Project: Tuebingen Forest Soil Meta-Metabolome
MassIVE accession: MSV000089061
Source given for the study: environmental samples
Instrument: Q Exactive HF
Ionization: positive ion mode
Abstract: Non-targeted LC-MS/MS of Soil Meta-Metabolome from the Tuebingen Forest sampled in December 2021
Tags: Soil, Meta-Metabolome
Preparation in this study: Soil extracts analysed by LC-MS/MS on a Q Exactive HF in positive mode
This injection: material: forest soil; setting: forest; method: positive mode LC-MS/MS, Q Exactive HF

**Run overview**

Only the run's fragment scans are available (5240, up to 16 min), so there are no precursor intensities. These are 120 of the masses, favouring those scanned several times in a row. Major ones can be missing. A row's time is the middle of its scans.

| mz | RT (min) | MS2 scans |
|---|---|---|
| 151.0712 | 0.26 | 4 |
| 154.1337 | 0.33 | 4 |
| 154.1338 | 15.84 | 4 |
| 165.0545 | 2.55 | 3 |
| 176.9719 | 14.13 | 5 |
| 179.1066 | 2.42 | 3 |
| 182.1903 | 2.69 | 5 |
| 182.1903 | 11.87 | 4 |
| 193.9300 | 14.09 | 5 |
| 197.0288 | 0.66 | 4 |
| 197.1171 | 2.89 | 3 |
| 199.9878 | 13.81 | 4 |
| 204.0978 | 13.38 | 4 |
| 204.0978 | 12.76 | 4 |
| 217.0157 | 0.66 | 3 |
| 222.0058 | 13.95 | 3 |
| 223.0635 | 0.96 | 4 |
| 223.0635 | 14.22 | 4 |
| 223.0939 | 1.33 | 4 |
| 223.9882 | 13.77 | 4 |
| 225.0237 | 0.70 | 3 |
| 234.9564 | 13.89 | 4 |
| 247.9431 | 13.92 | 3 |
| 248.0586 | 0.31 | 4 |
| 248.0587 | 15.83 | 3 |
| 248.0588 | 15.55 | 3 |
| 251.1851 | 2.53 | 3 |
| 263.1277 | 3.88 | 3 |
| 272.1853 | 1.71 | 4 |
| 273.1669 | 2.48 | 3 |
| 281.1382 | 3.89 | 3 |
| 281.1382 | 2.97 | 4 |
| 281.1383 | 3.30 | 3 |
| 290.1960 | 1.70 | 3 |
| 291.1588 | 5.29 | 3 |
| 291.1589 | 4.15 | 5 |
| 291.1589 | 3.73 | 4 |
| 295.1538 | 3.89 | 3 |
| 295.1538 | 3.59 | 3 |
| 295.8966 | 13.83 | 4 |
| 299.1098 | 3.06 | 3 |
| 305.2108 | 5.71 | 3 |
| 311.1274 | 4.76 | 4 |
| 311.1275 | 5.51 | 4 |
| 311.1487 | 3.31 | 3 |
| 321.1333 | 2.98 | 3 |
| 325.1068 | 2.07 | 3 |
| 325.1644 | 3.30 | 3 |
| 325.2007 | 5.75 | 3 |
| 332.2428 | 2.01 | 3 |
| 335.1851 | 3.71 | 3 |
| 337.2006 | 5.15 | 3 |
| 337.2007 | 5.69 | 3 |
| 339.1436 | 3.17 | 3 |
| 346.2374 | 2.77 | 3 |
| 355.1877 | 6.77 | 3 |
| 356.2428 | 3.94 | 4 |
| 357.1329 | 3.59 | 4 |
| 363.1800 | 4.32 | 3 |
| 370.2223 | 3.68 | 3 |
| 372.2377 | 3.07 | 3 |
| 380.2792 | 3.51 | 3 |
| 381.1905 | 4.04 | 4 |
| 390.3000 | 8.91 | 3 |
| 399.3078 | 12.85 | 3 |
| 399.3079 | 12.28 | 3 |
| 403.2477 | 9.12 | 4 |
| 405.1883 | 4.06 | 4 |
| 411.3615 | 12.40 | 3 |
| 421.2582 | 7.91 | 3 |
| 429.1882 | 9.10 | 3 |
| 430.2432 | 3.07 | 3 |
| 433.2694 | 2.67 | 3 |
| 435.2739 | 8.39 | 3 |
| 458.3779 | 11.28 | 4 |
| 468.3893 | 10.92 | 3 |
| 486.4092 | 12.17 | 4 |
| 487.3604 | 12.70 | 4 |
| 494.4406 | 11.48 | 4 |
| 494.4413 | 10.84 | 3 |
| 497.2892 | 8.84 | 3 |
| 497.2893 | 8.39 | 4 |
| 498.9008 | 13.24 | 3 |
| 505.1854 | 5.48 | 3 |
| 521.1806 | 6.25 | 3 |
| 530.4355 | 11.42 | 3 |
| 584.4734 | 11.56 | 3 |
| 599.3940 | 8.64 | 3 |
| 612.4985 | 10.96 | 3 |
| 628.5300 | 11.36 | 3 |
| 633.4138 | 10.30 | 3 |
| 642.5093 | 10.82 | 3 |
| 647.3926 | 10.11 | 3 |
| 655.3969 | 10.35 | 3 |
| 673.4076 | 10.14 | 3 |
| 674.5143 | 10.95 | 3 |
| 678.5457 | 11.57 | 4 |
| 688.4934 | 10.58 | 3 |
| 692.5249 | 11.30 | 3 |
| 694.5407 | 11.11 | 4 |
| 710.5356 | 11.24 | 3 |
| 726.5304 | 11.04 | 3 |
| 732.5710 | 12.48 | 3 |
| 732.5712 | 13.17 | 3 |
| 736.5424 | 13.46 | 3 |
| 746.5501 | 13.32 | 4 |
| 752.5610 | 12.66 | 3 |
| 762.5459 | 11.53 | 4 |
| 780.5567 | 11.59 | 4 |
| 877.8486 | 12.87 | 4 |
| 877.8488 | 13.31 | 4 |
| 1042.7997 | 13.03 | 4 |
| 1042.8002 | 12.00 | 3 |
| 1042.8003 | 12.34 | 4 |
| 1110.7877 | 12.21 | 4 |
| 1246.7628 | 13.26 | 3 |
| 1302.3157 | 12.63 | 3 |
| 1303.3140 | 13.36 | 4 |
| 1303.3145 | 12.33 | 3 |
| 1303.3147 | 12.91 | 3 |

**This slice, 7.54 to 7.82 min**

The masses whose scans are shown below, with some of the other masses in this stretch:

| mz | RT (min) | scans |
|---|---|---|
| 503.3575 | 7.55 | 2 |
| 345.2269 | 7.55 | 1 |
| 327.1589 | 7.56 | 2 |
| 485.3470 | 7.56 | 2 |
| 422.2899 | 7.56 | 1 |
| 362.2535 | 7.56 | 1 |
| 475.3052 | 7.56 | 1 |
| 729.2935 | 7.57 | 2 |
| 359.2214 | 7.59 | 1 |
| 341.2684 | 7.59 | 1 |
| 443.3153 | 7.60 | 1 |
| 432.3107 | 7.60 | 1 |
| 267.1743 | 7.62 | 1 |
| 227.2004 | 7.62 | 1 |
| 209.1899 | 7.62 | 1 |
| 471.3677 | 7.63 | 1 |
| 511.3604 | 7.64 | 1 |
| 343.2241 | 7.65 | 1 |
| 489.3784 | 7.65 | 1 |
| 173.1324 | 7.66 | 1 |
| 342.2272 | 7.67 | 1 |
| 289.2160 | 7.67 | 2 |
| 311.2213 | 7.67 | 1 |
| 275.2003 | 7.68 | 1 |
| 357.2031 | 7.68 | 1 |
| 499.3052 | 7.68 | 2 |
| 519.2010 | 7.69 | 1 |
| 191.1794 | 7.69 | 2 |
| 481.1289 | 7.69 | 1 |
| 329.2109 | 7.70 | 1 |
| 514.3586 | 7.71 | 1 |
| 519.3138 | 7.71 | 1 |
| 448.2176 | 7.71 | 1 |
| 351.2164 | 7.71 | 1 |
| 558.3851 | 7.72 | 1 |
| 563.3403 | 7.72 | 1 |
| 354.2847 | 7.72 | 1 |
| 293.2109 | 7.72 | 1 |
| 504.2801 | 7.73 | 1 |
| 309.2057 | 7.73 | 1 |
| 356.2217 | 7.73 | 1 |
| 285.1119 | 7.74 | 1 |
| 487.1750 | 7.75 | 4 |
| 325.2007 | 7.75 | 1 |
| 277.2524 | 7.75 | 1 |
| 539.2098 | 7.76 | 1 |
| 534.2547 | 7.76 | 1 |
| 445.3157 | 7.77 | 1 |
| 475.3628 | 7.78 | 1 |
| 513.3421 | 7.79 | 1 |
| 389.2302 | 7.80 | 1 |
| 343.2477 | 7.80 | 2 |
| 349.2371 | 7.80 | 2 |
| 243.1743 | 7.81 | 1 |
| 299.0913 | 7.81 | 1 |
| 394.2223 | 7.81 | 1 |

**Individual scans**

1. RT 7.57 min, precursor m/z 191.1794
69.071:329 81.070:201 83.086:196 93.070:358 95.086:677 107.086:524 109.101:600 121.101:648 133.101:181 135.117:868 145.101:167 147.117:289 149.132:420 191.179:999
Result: Composition C14H23+; not identified further. (p = 1.00).
Annotated peaks:
  69.071 C5H9+
  81.070 C6H9+
  83.086 C6H11+
  93.070 C7H9+ (loss of C7H14)
  95.086 C7H11+ (loss of C7H12)
  107.086 C8H11+ (loss of C6H12)
  109.101 C8H13+ (loss of C6H10)
  149.132 C11H17+ (loss of C3H6)
  191.179 C14H23+ precursor

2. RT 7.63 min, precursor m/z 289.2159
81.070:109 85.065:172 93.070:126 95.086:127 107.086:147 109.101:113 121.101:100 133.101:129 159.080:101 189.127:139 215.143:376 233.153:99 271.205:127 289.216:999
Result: Composition C19H29O2+; not identified further. (p = 1.00).
Annotated peaks:
  81.070 C6H9+
  85.065 C5H9O+
  93.070 C7H9+
  95.086 C7H11+
  107.086 C8H11+
  109.101 C8H13+
  159.080 C11H11O+
  189.127 C13H17O+
  215.143 C15H19O+ (loss of C4H10O)
  233.153 C15H21O2+ (loss of C4H8)
  271.205 C19H27O+ (loss of H2O)
  289.216 C19H29O2+ precursor

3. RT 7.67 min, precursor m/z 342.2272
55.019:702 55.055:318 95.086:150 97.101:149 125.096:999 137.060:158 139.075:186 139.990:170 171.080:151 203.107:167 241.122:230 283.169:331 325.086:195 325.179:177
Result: Likely formula C18H28O5 ([M+NH4]+, ion C18H32NO5+). (p = 0.84).
Annotated peaks:
  55.019 C3H3O+
  55.055 C4H7+
  95.086 C7H11+
  97.101 C7H13+
  125.096 C8H13O+
  137.060 C8H9O2+
  139.075 C8H11O2+
  171.080 C12H11O+

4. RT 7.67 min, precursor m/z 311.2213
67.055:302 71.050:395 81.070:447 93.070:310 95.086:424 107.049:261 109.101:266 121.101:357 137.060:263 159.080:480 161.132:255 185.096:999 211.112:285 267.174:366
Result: Ion formula probably C18H31O4+. (p = 0.77).
Annotated peaks:
  67.055 C5H7+
  71.050 C4H7O+
  81.070 C6H9+
  93.070 C7H9+
  95.086 C7H11+
  107.049 C7H7O+
  109.101 C8H13+
  137.060 C8H9O2+
  159.080 C11H11O+
  161.132 C12H17+

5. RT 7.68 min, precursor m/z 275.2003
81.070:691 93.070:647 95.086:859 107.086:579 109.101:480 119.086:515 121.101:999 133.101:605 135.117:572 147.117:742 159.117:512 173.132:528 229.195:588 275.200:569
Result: Composition C18H27O2+; not identified further. (p = 1.00).
Annotated peaks:
  81.070 C6H9+
  93.070 C7H9+
  95.086 C7H11+
  107.086 C8H11+
  109.101 C8H13+
  119.086 C9H11+
  229.195 C17H25+ (loss of CH2O2)
  275.200 C18H27O2+ precursor

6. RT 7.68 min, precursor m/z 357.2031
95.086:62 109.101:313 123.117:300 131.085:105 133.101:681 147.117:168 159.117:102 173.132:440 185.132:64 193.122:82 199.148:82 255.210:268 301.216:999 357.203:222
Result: Likely formula C20H30O4 ([M+Na]+, ion C20H30NaO4+). This scan alone may not settle the call. (p = 0.90).
Annotated peaks:
  95.086 C7H11+
  109.101 C8H13+
  123.117 C9H15+
  185.132 C14H17+
  193.122 C12H17O2+
  199.148 C15H19+
  255.210 C19H27+
  357.203 C20H30NaO4+ precursor

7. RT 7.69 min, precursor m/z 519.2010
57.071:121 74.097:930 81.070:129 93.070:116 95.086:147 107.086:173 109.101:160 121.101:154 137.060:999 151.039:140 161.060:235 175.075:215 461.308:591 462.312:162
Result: Ion formula probably C30H31O8+. (p = 0.66).
Annotated peaks:
  57.071 C4H9+
  81.070 C6H9+
  93.070 C7H9+
  95.086 C7H11+
  107.086 C8H11+
  109.101 C8H13+
  137.060 C8H9O2+
  151.039 C8H7O3+
  161.060 C10H9O2+
  175.075 C11H11O2+

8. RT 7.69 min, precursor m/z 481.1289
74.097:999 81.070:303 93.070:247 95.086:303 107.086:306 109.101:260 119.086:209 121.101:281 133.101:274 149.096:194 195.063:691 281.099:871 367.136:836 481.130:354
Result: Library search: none. Formula: undetermined. By mass alone: 119.086 C9H11+, 109.101 C8H13+, 107.086 C8H11+, 95.086 C7H11+, 93.070 C7H9+, 81.070 C6H9+.

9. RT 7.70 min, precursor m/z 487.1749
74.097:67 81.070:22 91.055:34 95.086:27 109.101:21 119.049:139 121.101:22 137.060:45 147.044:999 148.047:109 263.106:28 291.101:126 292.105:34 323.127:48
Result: Likely formula C29H26O7 ([M+H]+, ion C29H27O7+). (p = 0.82).
Annotated peaks:
  119.049 C8H7O+
  137.060 C8H9O2+
  147.044 C9H7O2+
  291.101 C19H15O3+

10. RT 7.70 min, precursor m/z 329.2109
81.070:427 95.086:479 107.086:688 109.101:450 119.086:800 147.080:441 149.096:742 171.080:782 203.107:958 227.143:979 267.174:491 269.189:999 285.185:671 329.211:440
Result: Composition C21H29O3+; not identified further. (p = 1.00).
Annotated peaks:
  81.070 C6H9+
  95.086 C7H11+
  107.086 C8H11+
  109.101 C8H13+
  119.086 C9H11+
  171.080 C12H11O+
  203.107 C13H15O2+
  227.143 C16H19O+
  267.174 C19H23O+ (loss of C2H6O2)
  269.189 C19H25O+ (loss of C2H4O2)
  285.185 C19H25O2+ (loss of C2H4O)
  329.211 C21H29O3+ precursor

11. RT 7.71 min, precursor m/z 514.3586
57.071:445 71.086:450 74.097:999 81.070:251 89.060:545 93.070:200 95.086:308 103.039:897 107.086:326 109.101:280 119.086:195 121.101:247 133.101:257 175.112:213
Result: Composition C24H52NO10+; not identified further. This scan alone may not settle the call. (p = 0.92).
Annotated peaks:
  57.071 C4H9+
  71.086 C5H11+
  81.070 C6H9+
  89.060 C4H9O2+
  93.070 C7H9+
  95.086 C7H11+
  103.039 C4H7O3+
  107.086 C8H11+
  109.101 C8H13+
  119.086 C9H11+
  175.112 C12H15O+

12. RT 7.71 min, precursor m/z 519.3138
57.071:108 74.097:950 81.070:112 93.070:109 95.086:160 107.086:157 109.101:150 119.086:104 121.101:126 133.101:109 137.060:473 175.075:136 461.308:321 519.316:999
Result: Composition C24H48NaO10+; not identified further. This ion alone may not settle the call. (p = 0.96).
Annotated peaks:
  57.071 C4H9+
  81.070 C6H9+
  93.070 C7H9+
  95.086 C7H11+
  107.086 C8H11+
  109.101 C8H13+
  119.086 C9H11+
  137.060 C8H9O2+
  175.075 C11H11O2+
  461.308 C22H46NaO8+ (loss of C2H2O2)
  519.316 C24H48NaO10+ precursor

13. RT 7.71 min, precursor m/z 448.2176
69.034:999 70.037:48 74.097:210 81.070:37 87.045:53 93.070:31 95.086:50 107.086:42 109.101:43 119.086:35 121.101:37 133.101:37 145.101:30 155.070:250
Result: Ion formula probably C20H34NO10+. (p = 0.73).
Annotated peaks:
  69.034 C4H5O+
  87.045 C4H7O2+
  95.086 C7H11+
  107.086 C8H11+
  109.101 C8H13+
  155.070 C8H11O3+

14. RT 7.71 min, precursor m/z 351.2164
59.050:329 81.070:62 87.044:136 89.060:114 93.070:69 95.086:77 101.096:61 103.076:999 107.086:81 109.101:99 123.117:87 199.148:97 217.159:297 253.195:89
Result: Likely formula C20H30O5 ([M+H]+, ion C20H31O5+). (p = 0.97).
Annotated peaks:
  59.050 C3H7O+
  81.070 C6H9+
  87.044 C4H7O2+
  93.070 C7H9+
  95.086 C7H11+
  101.096 C6H13O+
  103.076 C5H11O2+
  107.086 C8H11+
  109.101 C8H13+
  123.117 C9H15+
  199.148 C15H19+
  217.159 C15H21O+
  253.195 C19H25+

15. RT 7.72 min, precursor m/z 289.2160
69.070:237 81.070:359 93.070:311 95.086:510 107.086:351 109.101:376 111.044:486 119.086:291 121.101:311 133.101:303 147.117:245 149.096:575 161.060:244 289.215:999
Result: Composition C19H29O2+; not identified further. (p = 1.00).
Annotated peaks:
  69.070 C5H9+
  81.070 C6H9+
  93.070 C7H9+
  95.086 C7H11+
  107.086 C8H11+
  109.101 C8H13+
  111.044 C6H7O2+
  119.086 C9H11+
  161.060 C10H9O2+
  289.215 C19H29O2+ precursor

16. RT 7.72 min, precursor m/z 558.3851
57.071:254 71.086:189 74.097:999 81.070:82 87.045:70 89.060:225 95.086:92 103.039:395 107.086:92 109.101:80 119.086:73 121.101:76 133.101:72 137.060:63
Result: Ion formula probably C26H56NO11+. This scan alone may not settle the call. (p = 0.85).
Annotated peaks:
  57.071 C4H9+
  71.086 C5H11+
  81.070 C6H9+
  87.045 C4H7O2+
  89.060 C4H9O2+
  95.086 C7H11+
  103.039 C4H7O3+
  107.086 C8H11+
  109.101 C8H13+
  119.086 C9H11+
  137.060 C8H9O2+

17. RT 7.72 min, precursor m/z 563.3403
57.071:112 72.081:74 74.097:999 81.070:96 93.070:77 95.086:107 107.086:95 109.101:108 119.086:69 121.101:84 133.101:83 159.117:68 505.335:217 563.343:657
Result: Composition C26H52NaO11+; not identified further. This scan alone may not settle the call.

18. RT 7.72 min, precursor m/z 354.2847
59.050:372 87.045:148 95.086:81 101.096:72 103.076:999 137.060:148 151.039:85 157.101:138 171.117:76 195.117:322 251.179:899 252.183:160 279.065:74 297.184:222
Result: Likely formula C17H36O6 ([M+NH4]+, ion C17H40NO6+). This scan alone may not settle the call. (p = 0.88).
Ranked candidates for C17H36O6 [M+NH4]+:
  CCCCOCCOCCOCOCCOCCOCCCC (0.38)
  not listed (0.62)
Annotated peaks:
  59.050 C3H7O+
  87.045 C4H7O2+
  95.086 C7H11+
  101.096 C6H13O+
  103.076 C5H11O2+
  137.060 C8H9O2+

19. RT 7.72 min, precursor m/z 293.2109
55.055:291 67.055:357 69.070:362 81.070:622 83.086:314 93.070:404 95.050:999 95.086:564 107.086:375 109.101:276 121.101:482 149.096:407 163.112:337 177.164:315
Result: Composition C18H29O3+; not identified further. (p = 1.00).
Annotated peaks:
  55.055 C4H7+
  67.055 C5H7+
  69.070 C5H9+
  81.070 C6H9+
  83.086 C6H11+
  93.070 C7H9+
  95.050 C6H7O+
  95.086 C7H11+
  107.086 C8H11+
  109.101 C8H13+
  163.112 C11H15O+
  177.164 C13H21+

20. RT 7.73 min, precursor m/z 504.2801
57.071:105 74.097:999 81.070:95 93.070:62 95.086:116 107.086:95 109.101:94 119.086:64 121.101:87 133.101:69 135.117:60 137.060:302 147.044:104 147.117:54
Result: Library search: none. Formula: undetermined. By mass alone: 119.086 C9H11+, 109.101 C8H13+, 107.086 C8H11+, 95.086 C7H11+, 93.070 C7H9+, 81.070 C6H9+.

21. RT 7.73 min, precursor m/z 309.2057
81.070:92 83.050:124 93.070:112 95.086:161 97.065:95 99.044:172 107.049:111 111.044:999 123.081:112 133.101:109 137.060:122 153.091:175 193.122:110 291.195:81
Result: A weak lead: FA 18:4;O2, C18H28O4, [M+H]+. (p = 0.55).
Annotated peaks:
  81.070 C6H9+
  83.050 C5H7O+
  93.070 C7H9+
  95.086 C7H11+
  97.065 C6H9O+
  99.044 C5H7O2+
  107.049 C7H7O+
  111.044 C6H7O2+
  123.081 C8H11O+
  137.060 C8H9O2+
  153.091 C9H13O2+
  193.122 C12H17O2+
  291.195 C18H27O3+ (loss of H2O)

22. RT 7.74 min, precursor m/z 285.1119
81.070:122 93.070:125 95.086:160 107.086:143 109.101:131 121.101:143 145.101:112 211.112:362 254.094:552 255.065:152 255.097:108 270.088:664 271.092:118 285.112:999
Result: Likely formula C17H16O4 ([M+H]+, ion C17H17O4+). (p = 0.94).
Annotated peaks:
  81.070 C6H9+
  93.070 C7H9+
  95.086 C7H11+
  107.086 C8H11+
  211.112 C15H15O+ (loss of C2H2O3)
  254.094 C16H14O3+•
  255.065 C15H11O4+ (loss of C2H6)
  270.088 C16H14O4+•
  285.112 C17H17O4+ precursor

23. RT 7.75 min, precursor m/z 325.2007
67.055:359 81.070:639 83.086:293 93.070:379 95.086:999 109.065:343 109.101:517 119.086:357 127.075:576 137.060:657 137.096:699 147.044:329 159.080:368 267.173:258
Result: Elutes with scan 3, and the two masses fit one molecule, C18H28O5, as [M+NH4]+ there and [M+H]+ here. That would make the ion C18H29O5+.
Annotated peaks:
  67.055 C5H7+
  81.070 C6H9+
  83.086 C6H11+
  93.070 C7H9+
  95.086 C7H11+
  109.065 C7H9O+
  109.101 C8H13+
  119.086 C9H11+
  127.075 C7H11O2+
  137.060 C8H9O2+
  137.096 C9H13O+
  159.080 C11H11O+

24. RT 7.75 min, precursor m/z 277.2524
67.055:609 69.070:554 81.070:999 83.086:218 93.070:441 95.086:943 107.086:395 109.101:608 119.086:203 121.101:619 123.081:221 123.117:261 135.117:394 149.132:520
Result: Composition C19H33O+; not identified further. (p = 1.00).
Ranked candidates:
  CCCCCC(O)C=CC=CCCCCCCCC(C)=O as [M+H-H2O]+ (in silico) (0.12)
  5alpha-Androstan-3beta-ol, CC12CCCC1C1CCC3CC(O)CCC3(C)C1CC2 as [M+H]+ (0.03)
  not listed (0.85)
Annotated peaks:
  67.055 C5H7+
  69.070 C5H9+
  81.070 C6H9+
  83.086 C6H11+
  93.070 C7H9+
  95.086 C7H11+
  107.086 C8H11+
  109.101 C8H13+
  119.086 C9H11+
  123.081 C8H11O+
  123.117 C9H15+
  149.132 C11H17+

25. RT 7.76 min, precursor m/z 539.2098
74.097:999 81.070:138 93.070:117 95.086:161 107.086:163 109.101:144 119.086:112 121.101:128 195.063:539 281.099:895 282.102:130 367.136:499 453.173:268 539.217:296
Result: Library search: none. Formula: undetermined. By mass alone: 119.086 C9H11+, 109.101 C8H13+, 107.086 C8H11+, 95.086 C7H11+, 93.070 C7H9+, 81.070 C6H9+.

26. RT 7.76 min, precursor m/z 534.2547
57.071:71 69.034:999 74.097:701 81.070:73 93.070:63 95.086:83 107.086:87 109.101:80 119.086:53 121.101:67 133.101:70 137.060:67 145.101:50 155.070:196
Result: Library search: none. Formula: undetermined. By mass alone: 155.070 C8H11O3+, 119.086 C9H11+, 109.101 C8H13+, 107.086 C8H11+, 95.086 C7H11+, 93.070 C7H9+, 81.070 C6H9+.

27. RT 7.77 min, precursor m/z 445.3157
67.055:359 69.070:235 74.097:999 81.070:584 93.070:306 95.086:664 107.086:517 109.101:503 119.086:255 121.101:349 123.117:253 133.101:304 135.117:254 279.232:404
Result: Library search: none. Formula: undetermined. By mass alone: 123.117 C9H15+, 119.086 C9H11+, 109.101 C8H13+, 107.086 C8H11+, 95.086 C7H11+, 93.070 C7H9+, 81.070 C6H9+.

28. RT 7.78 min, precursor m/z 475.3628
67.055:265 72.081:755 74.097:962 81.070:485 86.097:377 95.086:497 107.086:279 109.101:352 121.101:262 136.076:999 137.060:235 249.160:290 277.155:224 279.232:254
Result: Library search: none. Formula: undetermined. By mass alone: 136.076 C8H10NO+, 109.101 C8H13+, 107.086 C8H11+, 95.086 C7H11+, 86.097 C5H12N+, 81.070 C6H9+, 74.097 C4H12N+.

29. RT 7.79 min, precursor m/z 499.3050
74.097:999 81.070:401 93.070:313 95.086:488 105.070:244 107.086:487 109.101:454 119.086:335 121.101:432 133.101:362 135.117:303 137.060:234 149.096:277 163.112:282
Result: Ion formula probably C30H43O6+. (p = 0.82).
Annotated peaks:
  81.070 C6H9+
  93.070 C7H9+
  95.086 C7H11+
  105.070 C8H9+
  107.086 C8H11+
  109.101 C8H13+
  119.086 C9H11+
  137.060 C8H9O2+
  163.112 C11H15O+

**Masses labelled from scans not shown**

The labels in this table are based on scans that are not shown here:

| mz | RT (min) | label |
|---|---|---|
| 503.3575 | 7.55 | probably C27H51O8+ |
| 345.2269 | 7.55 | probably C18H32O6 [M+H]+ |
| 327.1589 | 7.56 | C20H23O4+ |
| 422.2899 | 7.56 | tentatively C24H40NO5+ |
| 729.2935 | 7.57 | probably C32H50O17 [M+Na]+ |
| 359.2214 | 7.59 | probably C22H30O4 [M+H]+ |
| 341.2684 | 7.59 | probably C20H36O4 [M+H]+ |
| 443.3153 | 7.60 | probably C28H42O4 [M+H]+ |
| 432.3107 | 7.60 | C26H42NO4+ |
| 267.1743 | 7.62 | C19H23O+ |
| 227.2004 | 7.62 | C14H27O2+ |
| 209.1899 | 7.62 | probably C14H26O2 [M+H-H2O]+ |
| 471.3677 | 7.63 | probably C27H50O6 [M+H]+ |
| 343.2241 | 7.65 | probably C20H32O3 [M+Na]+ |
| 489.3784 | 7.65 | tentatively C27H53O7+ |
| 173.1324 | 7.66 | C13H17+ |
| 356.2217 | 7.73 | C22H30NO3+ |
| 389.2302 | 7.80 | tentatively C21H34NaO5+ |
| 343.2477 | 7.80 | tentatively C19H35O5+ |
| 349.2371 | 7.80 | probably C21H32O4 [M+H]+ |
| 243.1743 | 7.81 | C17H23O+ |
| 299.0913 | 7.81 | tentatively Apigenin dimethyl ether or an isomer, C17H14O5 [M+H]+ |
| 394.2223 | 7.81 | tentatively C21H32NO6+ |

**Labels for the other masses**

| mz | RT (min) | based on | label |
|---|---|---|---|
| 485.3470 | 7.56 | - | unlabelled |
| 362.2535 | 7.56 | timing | probably [M+NH4]+ of the molecule that gives 345.2269 (C18H32O6) |
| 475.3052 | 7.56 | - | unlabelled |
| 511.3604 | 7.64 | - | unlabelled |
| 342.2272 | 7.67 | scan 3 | probably C18H28O5 [M+NH4]+ |
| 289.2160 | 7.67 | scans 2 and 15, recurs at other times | C19H29O2+ (perhaps background, or a peak's tail) |
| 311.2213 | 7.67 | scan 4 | tentatively C18H31O4+ |
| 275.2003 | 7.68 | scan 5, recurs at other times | C18H27O2+ (perhaps background, or a peak's tail) |
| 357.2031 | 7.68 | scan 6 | probably C20H30O4 [M+Na]+ |
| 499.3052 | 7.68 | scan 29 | tentatively C30H43O6+ |
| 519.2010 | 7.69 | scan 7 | tentatively C30H31O8+ |
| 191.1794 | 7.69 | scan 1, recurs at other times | C14H23+ (perhaps background, or a peak's tail) |
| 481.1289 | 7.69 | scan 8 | unlabelled |
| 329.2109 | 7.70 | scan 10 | C21H29O3+ |
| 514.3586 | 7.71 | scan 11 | probably C24H52NO10+ |
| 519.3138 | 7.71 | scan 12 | probably C24H48NaO10+ |
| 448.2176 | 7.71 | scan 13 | tentatively C20H34NO10+ |
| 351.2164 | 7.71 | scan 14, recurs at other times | probably C20H30O5 [M+H]+ (perhaps background, or a peak's tail) |
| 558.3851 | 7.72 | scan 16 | tentatively C26H56NO11+ |
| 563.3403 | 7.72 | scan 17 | probably C26H52NaO11+ |
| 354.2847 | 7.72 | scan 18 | probably C17H36O6 [M+NH4]+ |
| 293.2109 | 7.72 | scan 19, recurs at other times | C18H29O3+ (perhaps background, or a peak's tail) |
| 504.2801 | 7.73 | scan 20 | unlabelled |
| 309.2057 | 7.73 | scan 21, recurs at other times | tentatively FA 18:4;O2, C18H28O4 [M+H]+ (perhaps background, or a peak's tail) |
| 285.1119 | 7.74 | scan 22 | probably C17H16O4 [M+H]+ |
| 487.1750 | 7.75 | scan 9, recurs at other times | probably C29H26O7 [M+H]+ (perhaps background, or a peak's tail) |
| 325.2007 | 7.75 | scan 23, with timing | probably [M+H]+ of the molecule that gives 342.2272 (C18H28O5) |
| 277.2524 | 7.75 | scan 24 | C19H33O+ |
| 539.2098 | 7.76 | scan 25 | unlabelled |
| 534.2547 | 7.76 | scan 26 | unlabelled |
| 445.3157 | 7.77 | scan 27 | unlabelled |
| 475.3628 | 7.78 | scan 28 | unlabelled |
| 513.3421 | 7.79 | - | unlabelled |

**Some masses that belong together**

- At 7.55 min, 2 masses probably come from one molecule, C18H32O6: 345.2269 [M+H]+ and 362.2535 [M+NH4]+.
- At 7.67 min, 2 masses probably come from one molecule, C18H28O5: 342.2272 [M+NH4]+ and 325.2007 [M+H]+.